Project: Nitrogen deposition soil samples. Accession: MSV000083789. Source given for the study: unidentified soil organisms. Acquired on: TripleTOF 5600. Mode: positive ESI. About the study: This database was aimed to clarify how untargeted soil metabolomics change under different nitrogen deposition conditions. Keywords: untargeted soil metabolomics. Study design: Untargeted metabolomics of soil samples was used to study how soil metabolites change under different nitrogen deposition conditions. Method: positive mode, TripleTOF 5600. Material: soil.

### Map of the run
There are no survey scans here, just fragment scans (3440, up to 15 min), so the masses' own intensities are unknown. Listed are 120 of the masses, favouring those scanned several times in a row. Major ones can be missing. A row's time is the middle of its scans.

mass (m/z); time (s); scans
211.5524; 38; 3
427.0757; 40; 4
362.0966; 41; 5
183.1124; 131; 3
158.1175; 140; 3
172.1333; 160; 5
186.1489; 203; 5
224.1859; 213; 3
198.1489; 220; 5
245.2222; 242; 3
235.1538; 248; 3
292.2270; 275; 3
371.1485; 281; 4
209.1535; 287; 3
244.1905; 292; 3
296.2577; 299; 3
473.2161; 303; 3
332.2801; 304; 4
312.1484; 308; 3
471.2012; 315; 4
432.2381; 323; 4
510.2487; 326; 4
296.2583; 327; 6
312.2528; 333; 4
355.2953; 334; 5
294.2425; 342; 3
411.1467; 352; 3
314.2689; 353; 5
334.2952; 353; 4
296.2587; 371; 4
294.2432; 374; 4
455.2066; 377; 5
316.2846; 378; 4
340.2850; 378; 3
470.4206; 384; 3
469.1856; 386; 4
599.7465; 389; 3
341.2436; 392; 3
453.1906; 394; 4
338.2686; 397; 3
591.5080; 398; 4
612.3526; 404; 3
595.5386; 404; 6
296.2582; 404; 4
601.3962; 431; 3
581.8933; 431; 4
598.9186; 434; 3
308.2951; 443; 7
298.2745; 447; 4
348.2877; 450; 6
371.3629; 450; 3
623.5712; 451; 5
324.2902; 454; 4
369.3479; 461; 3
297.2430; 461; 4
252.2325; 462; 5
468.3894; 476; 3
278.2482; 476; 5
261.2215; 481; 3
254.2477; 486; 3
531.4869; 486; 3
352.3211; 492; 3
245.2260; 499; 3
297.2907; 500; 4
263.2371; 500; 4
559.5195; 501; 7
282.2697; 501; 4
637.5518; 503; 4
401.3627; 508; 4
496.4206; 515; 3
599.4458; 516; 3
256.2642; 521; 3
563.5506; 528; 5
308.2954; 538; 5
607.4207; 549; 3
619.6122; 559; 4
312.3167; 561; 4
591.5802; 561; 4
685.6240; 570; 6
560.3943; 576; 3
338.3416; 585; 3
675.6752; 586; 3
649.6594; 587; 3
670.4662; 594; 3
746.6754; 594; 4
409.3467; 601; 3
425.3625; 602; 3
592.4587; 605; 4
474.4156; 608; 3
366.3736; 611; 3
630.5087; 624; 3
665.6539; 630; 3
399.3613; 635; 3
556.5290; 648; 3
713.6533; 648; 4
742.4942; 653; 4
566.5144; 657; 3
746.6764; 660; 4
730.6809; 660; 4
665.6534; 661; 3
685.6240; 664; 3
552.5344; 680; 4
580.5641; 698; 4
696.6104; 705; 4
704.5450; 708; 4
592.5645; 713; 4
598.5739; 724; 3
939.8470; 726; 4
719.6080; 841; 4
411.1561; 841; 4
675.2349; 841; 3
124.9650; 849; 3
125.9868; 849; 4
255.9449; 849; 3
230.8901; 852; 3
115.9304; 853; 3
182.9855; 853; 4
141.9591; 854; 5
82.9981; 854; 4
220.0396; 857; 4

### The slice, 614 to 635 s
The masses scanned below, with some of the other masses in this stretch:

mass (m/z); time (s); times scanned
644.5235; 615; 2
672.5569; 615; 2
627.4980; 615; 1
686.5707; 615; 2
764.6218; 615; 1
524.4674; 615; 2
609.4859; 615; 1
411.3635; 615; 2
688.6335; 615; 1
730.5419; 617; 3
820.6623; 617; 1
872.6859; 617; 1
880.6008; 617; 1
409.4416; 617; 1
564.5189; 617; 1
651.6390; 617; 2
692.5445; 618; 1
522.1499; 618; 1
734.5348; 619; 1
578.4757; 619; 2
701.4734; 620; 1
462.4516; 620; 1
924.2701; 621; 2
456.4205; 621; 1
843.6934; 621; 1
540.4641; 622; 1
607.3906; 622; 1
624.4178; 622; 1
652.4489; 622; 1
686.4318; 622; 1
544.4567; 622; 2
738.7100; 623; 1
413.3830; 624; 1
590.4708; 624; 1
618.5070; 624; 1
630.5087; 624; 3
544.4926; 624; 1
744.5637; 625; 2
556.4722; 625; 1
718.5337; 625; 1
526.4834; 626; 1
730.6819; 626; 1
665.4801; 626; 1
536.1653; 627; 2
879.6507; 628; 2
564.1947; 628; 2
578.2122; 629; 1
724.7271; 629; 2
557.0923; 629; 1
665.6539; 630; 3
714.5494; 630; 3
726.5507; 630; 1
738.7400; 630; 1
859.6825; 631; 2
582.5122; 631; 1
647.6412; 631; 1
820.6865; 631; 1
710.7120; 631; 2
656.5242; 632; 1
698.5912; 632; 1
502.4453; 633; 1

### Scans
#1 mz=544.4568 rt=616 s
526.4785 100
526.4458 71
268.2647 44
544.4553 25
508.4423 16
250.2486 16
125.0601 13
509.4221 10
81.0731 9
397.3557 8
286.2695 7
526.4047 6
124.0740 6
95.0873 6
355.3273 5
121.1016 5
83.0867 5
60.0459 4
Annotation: Ion formula probably C31H62NO6+. This ion alone may not settle the call.

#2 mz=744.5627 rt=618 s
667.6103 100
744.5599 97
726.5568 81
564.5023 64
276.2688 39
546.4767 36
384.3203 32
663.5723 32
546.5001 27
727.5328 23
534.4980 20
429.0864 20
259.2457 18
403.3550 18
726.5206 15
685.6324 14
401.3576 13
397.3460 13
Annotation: Ion formula probably C41H78NO10+. (p = 0.75).
Peaks:
- m/z 744.5599 C41H78NO10+ precursor
- m/z 727.5328 C41H75O10+ (NH3 lost)
- m/z 726.5568 C41H76NO9+ (H2O lost)
- m/z 564.5023 C35H66NO4+
- m/z 546.4767 C31H64NO6+
- m/z 403.3550 C27H47O2+
- m/z 397.3460 C28H45O+
- m/z 276.2688 C19H34N+

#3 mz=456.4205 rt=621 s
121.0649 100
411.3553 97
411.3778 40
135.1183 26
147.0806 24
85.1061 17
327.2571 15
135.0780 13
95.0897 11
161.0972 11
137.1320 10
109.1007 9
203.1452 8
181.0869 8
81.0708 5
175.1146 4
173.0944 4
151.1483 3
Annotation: Composition C31H54NO+; not identified further.

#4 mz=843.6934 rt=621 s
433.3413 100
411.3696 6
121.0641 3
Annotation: Ion formula probably C58H92NaO2+. This ion alone may not settle the call. (p = 0.79).
Peaks:
- m/z 433.3413 C29H46NaO+

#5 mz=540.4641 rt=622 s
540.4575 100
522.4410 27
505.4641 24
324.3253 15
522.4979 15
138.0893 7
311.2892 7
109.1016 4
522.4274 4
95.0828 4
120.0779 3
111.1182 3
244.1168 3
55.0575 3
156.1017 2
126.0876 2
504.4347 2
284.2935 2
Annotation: Ion formula probably C32H62NO5+. This scan alone may not settle the call.

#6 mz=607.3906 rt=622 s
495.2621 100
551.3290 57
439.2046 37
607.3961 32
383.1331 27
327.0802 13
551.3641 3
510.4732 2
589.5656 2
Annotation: C38H56O4P+; most likely C38H55O4P as [M+H]+. No structure assigned. (p = 0.86).
Ranked candidates for C38H55O4P [M+H]+:
- CC(C)(C)c1ccc(OP(=O)(Oc2ccc(C(C)(C)C)cc2C(C)(C)C)Oc2ccc(C(C)(C)C)cc2C(C)(C)C)cc1 (in silico) (0.16)
- (2-tert-butylphenyl) bis(2,4-ditert-butylphenyl) phosphate, CC(C)(C)c1ccc(OP(=O)(Oc2ccccc2C(C)(C)C)Oc2ccc(C(C)(C)C)cc2C(C)(C)C)c(C(C)(C)C)c1 (0.04)
- none of these (0.80)
Peaks:
- m/z 607.3961 C38H56O4P+ precursor
- m/z 551.3290 C34H48O4P+ (C4H8 lost)
- m/z 495.2621 C30H40O4P+
- m/z 439.2046 C26H32O4P+

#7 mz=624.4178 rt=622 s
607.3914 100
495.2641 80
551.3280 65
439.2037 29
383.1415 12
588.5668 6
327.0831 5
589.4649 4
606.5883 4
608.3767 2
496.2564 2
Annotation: Elutes with scan 6, and together they fit one molecule, C38H55O4P, as [M+H]+ there and [M+NH4]+ here. So this ion is probably C38H59NO4P+.
Ranked candidates for C38H55O4P [M+NH4]+:
- CC(C)(C)c1ccc(OP(=O)(Oc2ccc(C(C)(C)C)cc2C(C)(C)C)Oc2ccc(C(C)(C)C)cc2C(C)(C)C)cc1 (in silico) (0.15)
- none of these (0.85)
Peaks:
- m/z 607.3914 C38H56O4P+ (NH3 lost)
- m/z 551.3280 C34H48O4P+ (C4H11N lost)
- m/z 495.2641 C30H40O4P+
- m/z 439.2037 C26H32O4P+
- m/z 383.1415 C22H24O4P+

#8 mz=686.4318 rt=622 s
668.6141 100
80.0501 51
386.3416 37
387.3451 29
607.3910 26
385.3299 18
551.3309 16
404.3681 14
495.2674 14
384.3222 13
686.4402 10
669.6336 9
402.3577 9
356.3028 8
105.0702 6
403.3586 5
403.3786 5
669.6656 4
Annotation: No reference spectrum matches. Formula: undetermined. Low-mass fragments fit 105.0702 C8H9+, 80.0501 C5H6N+.

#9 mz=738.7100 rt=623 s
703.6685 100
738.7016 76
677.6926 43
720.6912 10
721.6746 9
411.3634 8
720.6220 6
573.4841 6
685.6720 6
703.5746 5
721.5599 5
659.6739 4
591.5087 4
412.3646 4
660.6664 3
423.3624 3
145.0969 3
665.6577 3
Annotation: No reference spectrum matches. Tentative formulas, best first: C50H92NO2+, score 0.68. If right, neutral C50H88O2, [M+NH4]+. If C50H92NO2+: peaks explained: 677.6926 C49H89+, 659.6739 C45H87O2+, 411.3634 C29H47O+. Mass differences fit H2O + NH3 to 703.6685.

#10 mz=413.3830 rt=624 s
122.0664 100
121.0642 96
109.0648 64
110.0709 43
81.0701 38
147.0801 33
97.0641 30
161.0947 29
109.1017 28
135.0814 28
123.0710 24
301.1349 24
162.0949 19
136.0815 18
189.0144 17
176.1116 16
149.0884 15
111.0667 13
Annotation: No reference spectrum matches. Formula: undetermined. Low-mass fragments fit 109.1017 C8H13+, 81.0701 C6H9+.

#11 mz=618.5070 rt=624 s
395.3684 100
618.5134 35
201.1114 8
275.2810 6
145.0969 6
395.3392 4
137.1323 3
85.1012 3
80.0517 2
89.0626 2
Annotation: Ion formula probably C38H68NO5+. This scan alone may not settle the call. (p = 0.70).
Peaks:
- m/z 618.5134 C38H68NO5+ precursor
- m/z 395.3684 C29H47+
- m/z 201.1114 C10H17O4+

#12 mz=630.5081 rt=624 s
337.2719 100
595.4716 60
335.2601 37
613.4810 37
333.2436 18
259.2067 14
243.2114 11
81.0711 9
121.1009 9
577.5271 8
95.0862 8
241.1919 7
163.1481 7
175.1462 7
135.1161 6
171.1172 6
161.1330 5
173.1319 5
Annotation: DG 36:6, C39H64O5, [M+NH4]+; diacylglycerol by its class-specific fragments.
Peaks:
- m/z 613.4810 C39H65O5+ (NH3 lost)
- m/z 595.4716 C39H63O4+ (H2O + NH3 lost)
- m/z 337.2719 C21H37O3+
- m/z 335.2601 C21H35O3+
- m/z 333.2436 C21H33O3+
- m/z 259.2067 C18H27O+
- m/z 243.2114 C18H27+
- m/z 173.1319 C13H17+
- m/z 171.1172 C13H15+
- m/z 163.1481 C12H19+
- m/z 161.1330 C12H17+
- m/z 135.1161 C10H15+
- m/z 121.1009 C9H13+
- m/z 95.0862 C7H11+
- m/z 81.0711 C6H9+

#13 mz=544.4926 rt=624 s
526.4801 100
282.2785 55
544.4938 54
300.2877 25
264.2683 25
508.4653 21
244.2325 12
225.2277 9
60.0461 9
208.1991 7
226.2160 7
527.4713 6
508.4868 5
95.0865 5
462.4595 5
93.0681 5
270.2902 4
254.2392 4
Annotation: A weak lead: Cer 32:0;O4, C32H65NO5, [M+H]+. (p = 0.62).
Peaks:
- m/z 544.4938 C32H66NO5+ precursor
- m/z 527.4713 C32H63O5+ (NH3 lost)
- m/z 526.4801 C32H64NO4+ (H2O lost)
- m/z 300.2877 C18H38NO2+
- m/z 282.2785 C18H36NO+
- m/z 264.2683 C18H34N+
- m/z 226.2160 C14H28NO+
- m/z 95.0865 C7H11+

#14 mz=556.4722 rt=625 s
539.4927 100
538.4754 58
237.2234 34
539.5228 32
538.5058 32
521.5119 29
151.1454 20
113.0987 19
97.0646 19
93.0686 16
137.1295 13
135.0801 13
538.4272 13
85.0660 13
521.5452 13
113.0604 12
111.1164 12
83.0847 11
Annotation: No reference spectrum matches. Formula: undetermined. Low-mass fragments fit 111.1164 C8H15+, 85.0660 C5H9O+, 83.0847 C6H11+.

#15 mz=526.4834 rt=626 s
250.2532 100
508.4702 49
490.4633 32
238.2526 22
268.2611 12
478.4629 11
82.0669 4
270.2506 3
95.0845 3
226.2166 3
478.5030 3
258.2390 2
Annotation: Composition C32H64NO4+; not identified further. (p = 1.00).
Peaks:
- m/z 508.4702 C32H62NO3+ (H2O lost)
- m/z 490.4633 C32H60NO2+ (2 H2O lost)
- m/z 478.4629 C31H60NO2+ (CH4O2 lost)
- m/z 268.2611 C17H34NO+
- m/z 250.2532 C17H32N+
- m/z 238.2526 C16H32N+

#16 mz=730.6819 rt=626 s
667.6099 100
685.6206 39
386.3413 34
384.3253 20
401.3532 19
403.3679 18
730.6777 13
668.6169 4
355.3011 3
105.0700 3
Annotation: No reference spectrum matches. Tentative formulas, best first: C44H93NO4P+, score 0.10; C46H88N3O3+, score 0.09. Mass differences fit C2H7N to 685.6206.

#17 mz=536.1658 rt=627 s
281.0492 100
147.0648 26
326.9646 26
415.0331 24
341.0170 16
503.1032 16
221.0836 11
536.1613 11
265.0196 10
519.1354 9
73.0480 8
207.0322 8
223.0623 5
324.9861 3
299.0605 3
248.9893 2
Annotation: Likely siloxane background ion. (p = 0.95)

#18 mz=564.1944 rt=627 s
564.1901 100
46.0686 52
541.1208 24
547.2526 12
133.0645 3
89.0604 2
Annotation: Likely siloxane background ion. This scan alone may not settle the call. (p = 0.93)

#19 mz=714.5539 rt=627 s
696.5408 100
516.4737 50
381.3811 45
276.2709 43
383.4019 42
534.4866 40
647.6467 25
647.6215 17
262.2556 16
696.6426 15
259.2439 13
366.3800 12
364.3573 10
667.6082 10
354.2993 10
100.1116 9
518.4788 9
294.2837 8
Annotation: C40H76NO9+; most likely C40H75NO9 as [M+H]+. No structure assigned. (p = 0.89). Likely class: Sphingolipids. This scan alone may not settle the call.
Peaks:
- m/z 696.5408 C40H74NO8+ (H2O lost)
- m/z 534.4866 C34H64NO3+
- m/z 364.3573 C24H46NO+
- m/z 354.2993 C21H40NO3+
- m/z 276.2709 C19H34N+
- m/z 262.2556 C18H32N+
- m/z 259.2439 C19H31+
- m/z 100.1116 C6H14N+

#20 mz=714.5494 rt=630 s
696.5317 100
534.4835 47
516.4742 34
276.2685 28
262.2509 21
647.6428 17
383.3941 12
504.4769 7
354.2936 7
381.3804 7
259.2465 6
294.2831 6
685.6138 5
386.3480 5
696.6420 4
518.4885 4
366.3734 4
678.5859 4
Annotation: Composition C40H76NO9+; not identified further. (p = 0.96). Likely class: Sphingolipids. This scan alone may not settle the call.
Peaks:
- m/z 534.4835 C34H64NO3+
- m/z 504.4769 C33H62NO2+
- m/z 276.2685 C19H34N+
- m/z 262.2509 C18H32N+

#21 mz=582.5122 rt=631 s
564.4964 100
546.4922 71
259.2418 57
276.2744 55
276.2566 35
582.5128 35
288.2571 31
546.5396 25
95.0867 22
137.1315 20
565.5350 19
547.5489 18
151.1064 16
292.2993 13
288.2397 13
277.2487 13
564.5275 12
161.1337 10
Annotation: Ion formula probably C35H68NO5+. (p = 0.58).
Peaks:
- m/z 582.5128 C35H68NO5+ precursor
- m/z 564.4964 C35H66NO4+ (H2O lost)
- m/z 546.4922 C35H64NO3+ (2 H2O lost)
- m/z 292.2993 C20H38N+
- m/z 259.2418 C19H31+
- m/z 161.1337 C12H17+
- m/z 137.1315 C10H17+
- m/z 95.0867 C7H11+

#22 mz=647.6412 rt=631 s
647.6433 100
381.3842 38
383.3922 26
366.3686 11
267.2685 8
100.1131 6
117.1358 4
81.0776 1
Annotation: C42H83N2O2+; most likely C42H82N2O2 as [M+H]+. No structure assigned. (p = 0.94). Likely class: Fatty Acyls.
Ranked candidates for C42H82N2O2 [M+H]+:
- CCCCCCCCC=CCCCCCCCC(=O)NCCCCC(C)NC(=O)CCCCCCCCCCCCCCCCC (0.20)
- CCCCCCCCC=CCCCCCCCC(=O)NCCCCCCNC(=O)CCCCCCCCCCCCCCCCC (in silico) (0.13)
- none of these (0.67)
Peaks:
- m/z 647.6433 C42H83N2O2+ precursor
- m/z 383.3922 C25H51O2+
- m/z 381.3842 C24H49N2O+
- m/z 267.2685 C18H35O+
- m/z 100.1131 C6H14N+

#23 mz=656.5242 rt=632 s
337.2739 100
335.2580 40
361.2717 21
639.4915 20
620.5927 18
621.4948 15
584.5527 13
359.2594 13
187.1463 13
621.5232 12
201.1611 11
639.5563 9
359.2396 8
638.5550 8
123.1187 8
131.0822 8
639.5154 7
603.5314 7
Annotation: Fragments are those of a diacylglycerol. Mass fits DG 38:7, C41H66O5, as [M+NH4]+. Only the total of carbons and double bonds is known.
Peaks:
- m/z 361.2717 C23H37O3+
- m/z 359.2594 C23H35O3+
- m/z 359.2396 C26H31O+
- m/z 337.2739 C21H37O3+
- m/z 335.2580 C21H35O3+

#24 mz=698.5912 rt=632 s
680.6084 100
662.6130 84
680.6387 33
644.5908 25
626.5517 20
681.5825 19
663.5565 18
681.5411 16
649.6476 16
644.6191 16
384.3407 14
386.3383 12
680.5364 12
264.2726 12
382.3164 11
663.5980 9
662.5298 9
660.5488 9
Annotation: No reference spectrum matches. Formula: undetermined. Mass differences fit H2O + NH3 to 663.5565, HCl to 662.6130.

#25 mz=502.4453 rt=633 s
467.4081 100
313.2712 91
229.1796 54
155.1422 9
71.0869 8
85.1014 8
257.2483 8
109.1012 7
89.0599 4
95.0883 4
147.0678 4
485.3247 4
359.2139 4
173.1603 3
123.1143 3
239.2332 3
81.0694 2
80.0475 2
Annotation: [M+NH4]+ of DG 10:0_16:0, C29H56O5 (rule-based lipid annotation).
Peaks:
- m/z 467.4081 C29H55O4+ (H2O + NH3 lost)
- m/z 313.2712 C19H37O3+
- m/z 257.2483 C16H33O2+
- m/z 229.1796 C13H25O3+
- m/z 155.1422 C10H19O+
- m/z 109.1012 C8H13+
- m/z 85.1014 C6H13+
- m/z 71.0869 C5H11+

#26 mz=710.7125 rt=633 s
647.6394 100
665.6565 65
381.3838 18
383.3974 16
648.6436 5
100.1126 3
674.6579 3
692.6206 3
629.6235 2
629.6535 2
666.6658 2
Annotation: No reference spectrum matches. Tentative formulas, best first: C49H92NO+, score 0.27. Mass differences fit C2H7N to 665.6565.

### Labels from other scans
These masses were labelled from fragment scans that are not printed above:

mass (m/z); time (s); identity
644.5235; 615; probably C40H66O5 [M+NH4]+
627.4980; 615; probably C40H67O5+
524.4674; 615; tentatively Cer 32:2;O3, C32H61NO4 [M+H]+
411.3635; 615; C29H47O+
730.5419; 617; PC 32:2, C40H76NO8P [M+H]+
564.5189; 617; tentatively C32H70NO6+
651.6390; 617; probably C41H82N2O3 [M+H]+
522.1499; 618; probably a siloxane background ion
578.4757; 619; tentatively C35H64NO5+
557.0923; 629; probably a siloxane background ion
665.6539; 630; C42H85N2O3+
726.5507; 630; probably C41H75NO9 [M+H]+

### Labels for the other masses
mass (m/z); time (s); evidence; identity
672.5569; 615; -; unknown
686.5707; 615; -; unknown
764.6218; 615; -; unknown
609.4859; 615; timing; probably [M+H-H2O]+ of the molecule that gives 644.5235 (C40H66O5)
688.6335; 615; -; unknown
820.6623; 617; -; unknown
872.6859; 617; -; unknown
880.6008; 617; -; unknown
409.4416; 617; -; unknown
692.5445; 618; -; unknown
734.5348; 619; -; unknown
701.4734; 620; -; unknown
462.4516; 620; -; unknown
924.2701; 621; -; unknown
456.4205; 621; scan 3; probably C31H54NO+
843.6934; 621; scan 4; tentatively C58H92NaO2+
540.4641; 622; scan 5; tentatively C32H62NO5+
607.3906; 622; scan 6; probably C38H55O4P [M+H]+
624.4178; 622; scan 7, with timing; probably [M+NH4]+ of the molecule that gives 607.3906 (C38H55O4P)
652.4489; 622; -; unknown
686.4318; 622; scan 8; unknown
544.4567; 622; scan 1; tentatively C31H62NO6+
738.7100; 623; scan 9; unknown
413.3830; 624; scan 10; unknown
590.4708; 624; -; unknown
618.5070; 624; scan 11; tentatively C38H68NO5+
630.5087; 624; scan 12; DG 36:6, C39H64O5 [M+NH4]+
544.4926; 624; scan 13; tentatively Cer 32:0;O4, C32H65NO5 [M+H]+
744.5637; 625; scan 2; tentatively C41H78NO10+
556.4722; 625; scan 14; unknown
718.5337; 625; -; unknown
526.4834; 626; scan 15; C32H64NO4+
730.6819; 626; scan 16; unknown
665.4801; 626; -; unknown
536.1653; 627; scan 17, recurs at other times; probably a siloxane background ion (perhaps background, or a peak's tail)
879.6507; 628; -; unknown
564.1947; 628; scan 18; probably a siloxane background ion
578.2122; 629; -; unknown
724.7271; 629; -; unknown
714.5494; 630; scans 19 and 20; probably C40H75NO9 [M+H]+
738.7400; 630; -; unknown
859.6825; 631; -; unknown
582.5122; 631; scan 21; tentatively C35H68NO5+
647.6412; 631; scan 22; probably C42H82N2O2 [M+H]+
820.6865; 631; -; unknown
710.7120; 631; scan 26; unknown
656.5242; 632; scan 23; DG 38:7, C41H66O5 [M+NH4]+
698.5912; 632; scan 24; unknown
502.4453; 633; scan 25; DG 10:0_16:0, C29H56O5 [M+NH4]+

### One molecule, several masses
- At 615 s, 2 masses probably come from one molecule, C40H66O5: 644.5235 [M+NH4]+ and 609.4859 [M+H-H2O]+.
- At 622 s, 2 masses probably come from one molecule, C38H55O4P: 607.3906 [M+H]+ and 624.4178 [M+NH4]+.